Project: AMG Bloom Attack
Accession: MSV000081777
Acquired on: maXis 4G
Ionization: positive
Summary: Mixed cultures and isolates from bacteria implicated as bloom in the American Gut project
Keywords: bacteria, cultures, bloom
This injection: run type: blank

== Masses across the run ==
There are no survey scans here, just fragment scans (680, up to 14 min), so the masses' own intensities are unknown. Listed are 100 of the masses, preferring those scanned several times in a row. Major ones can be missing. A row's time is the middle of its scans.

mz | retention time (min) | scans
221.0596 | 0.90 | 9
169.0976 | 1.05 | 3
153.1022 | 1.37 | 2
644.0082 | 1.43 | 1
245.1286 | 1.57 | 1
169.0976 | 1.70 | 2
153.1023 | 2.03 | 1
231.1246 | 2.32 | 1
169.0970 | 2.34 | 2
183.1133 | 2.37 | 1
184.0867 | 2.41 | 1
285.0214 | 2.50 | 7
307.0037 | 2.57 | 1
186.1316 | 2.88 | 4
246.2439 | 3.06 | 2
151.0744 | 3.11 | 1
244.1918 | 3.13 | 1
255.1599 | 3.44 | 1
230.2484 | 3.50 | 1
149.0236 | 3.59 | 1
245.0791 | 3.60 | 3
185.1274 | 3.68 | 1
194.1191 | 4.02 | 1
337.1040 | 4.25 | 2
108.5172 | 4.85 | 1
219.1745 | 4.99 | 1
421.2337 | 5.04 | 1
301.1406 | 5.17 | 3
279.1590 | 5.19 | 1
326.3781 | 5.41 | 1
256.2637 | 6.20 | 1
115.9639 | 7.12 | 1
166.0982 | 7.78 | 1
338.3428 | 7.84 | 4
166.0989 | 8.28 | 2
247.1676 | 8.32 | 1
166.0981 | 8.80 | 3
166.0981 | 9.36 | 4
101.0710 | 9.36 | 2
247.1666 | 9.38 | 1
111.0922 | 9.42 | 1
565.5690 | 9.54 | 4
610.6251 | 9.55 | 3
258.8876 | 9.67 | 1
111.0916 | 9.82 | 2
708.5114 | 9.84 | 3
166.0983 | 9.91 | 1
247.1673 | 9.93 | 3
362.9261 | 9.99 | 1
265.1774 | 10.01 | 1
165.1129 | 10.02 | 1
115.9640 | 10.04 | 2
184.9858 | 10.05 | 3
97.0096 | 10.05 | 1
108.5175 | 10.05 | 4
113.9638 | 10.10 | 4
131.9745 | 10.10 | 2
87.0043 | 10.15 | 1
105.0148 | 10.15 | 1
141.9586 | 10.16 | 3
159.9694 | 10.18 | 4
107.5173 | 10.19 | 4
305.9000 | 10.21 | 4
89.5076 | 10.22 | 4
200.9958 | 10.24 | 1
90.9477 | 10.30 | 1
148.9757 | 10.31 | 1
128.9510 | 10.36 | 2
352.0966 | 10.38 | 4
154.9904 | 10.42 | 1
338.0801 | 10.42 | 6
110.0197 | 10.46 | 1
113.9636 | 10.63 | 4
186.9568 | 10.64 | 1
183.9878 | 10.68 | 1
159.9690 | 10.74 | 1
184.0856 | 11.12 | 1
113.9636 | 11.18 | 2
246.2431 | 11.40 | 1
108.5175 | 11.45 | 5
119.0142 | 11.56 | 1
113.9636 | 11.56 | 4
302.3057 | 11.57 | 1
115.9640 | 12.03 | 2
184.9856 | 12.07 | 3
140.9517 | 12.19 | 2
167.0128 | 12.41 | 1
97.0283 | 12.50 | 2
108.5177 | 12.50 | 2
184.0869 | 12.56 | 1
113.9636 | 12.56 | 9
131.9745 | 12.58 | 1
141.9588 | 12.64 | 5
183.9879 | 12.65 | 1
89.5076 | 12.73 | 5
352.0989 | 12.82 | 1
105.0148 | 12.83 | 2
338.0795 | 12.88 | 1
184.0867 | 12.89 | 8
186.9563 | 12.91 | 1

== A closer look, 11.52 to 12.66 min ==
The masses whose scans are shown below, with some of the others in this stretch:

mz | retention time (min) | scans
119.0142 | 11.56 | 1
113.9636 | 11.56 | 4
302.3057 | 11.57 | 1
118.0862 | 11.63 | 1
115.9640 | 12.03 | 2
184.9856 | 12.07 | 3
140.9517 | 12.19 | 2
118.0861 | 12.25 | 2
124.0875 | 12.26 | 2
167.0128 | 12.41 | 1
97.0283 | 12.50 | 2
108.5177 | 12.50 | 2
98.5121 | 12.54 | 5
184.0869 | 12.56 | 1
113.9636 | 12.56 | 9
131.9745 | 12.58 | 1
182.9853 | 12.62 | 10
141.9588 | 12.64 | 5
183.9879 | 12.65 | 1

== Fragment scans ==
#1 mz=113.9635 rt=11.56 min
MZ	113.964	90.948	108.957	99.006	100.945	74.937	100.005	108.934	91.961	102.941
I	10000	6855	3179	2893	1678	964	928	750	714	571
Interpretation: Likely inorganic or metal-containing ion. (p = 0.80)

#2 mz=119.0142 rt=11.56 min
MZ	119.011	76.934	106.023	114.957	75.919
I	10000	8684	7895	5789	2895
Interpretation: Likely inorganic or metal-containing ion. A better scan would help confirm this. (p = 0.77)

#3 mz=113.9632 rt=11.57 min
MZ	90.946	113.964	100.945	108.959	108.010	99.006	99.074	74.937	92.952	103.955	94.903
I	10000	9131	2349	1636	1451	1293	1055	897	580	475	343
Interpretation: Likely inorganic or metal-containing ion. (p = 0.80)

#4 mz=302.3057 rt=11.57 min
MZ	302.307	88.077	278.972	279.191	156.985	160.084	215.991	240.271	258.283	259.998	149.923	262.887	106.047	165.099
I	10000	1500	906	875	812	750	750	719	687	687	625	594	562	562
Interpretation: Best ion formula, uncertain: C18H40NO2+.

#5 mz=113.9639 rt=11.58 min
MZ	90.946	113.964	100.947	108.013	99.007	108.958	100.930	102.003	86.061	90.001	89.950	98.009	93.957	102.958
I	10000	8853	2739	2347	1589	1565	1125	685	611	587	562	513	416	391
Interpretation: Likely inorganic or metal-containing ion. (p = 0.80)

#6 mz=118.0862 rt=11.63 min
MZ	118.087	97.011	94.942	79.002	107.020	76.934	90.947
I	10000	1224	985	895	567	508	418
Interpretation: Best ion formula, uncertain: C5H12NO2+.

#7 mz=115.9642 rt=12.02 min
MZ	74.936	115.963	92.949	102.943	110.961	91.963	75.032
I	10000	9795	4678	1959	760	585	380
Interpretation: Likely inorganic or metal-containing ion. (p = 0.80)

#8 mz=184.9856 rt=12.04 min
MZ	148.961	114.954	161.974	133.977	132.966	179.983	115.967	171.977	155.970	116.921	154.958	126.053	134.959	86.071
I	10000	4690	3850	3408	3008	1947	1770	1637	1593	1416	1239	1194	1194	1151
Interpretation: Likely inorganic or metal-containing ion. A better scan would help confirm this. (p = 0.78)

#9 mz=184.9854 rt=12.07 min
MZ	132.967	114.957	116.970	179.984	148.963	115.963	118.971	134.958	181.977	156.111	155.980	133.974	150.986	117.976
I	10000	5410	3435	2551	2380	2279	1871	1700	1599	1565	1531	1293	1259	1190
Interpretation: Likely inorganic or metal-containing ion. A better scan would help confirm this. (p = 0.78)

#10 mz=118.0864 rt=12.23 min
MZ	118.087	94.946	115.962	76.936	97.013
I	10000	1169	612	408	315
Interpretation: Best ion formula, uncertain: C5H12NO2+.

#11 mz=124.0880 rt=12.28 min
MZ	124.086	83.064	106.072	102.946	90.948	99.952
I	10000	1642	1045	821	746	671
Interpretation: The ion is C6H10N3+. A better scan would help confirm this.

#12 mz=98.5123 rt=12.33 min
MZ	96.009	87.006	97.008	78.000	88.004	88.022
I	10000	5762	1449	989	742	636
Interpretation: Formula: undetermined. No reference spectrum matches.

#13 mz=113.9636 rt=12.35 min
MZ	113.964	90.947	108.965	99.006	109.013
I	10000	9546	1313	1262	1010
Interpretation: Reads as iron adduct ion (FeC2H4NO+). A better scan would help confirm this. (p = 0.94)

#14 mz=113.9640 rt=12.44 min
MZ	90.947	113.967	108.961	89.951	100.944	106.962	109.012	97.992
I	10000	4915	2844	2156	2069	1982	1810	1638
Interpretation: Reads as iron adduct ion (FeC2H4NO+). (p = 0.96)

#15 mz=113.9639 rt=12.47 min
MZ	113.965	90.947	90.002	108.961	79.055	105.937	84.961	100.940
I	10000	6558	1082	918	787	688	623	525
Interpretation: Reads as iron adduct ion (FeC2H4NO+). (p = 0.96)

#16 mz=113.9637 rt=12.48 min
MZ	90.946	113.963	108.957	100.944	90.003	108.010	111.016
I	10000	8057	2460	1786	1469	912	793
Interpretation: Likely inorganic or metal-containing ion. (p = 0.80)

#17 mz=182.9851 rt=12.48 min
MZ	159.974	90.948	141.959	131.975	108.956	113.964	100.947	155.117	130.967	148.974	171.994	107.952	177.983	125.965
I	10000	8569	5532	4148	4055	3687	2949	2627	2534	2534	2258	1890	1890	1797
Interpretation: Likely inorganic or metal-containing ion. A better scan would help confirm this. (p = 0.78)

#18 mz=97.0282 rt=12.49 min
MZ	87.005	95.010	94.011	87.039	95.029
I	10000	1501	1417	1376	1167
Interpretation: Ion C5H5O2+, likely [M+H]+ of C5H4O2; structure open.

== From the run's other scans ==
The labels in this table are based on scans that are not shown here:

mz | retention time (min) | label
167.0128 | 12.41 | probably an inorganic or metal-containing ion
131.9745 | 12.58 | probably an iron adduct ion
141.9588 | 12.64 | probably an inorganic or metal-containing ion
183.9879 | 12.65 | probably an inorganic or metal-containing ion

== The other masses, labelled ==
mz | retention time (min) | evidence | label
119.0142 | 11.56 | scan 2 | probably an inorganic or metal-containing ion
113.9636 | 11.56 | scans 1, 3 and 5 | probably an inorganic or metal-containing ion
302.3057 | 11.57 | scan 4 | tentatively C18H40NO2+
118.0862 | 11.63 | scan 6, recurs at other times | tentatively C5H12NO2+ (perhaps background, or a peak's tail)
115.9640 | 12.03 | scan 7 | probably an inorganic or metal-containing ion
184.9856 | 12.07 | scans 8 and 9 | probably an inorganic or metal-containing ion
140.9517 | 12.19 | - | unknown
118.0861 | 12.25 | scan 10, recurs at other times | tentatively C5H12NO2+ (perhaps background, or a peak's tail)
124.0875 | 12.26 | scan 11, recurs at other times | probably C6H10N3+ (perhaps background, or a peak's tail)
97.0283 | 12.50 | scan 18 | probably C5H4O2 [M+H]+
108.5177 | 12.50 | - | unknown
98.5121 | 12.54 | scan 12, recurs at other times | unknown (perhaps background, or a peak's tail)
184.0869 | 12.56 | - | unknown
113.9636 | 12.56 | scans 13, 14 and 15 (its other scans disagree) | probably an iron adduct ion
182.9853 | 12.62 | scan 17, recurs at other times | probably an inorganic or metal-containing ion (perhaps background, or a peak's tail)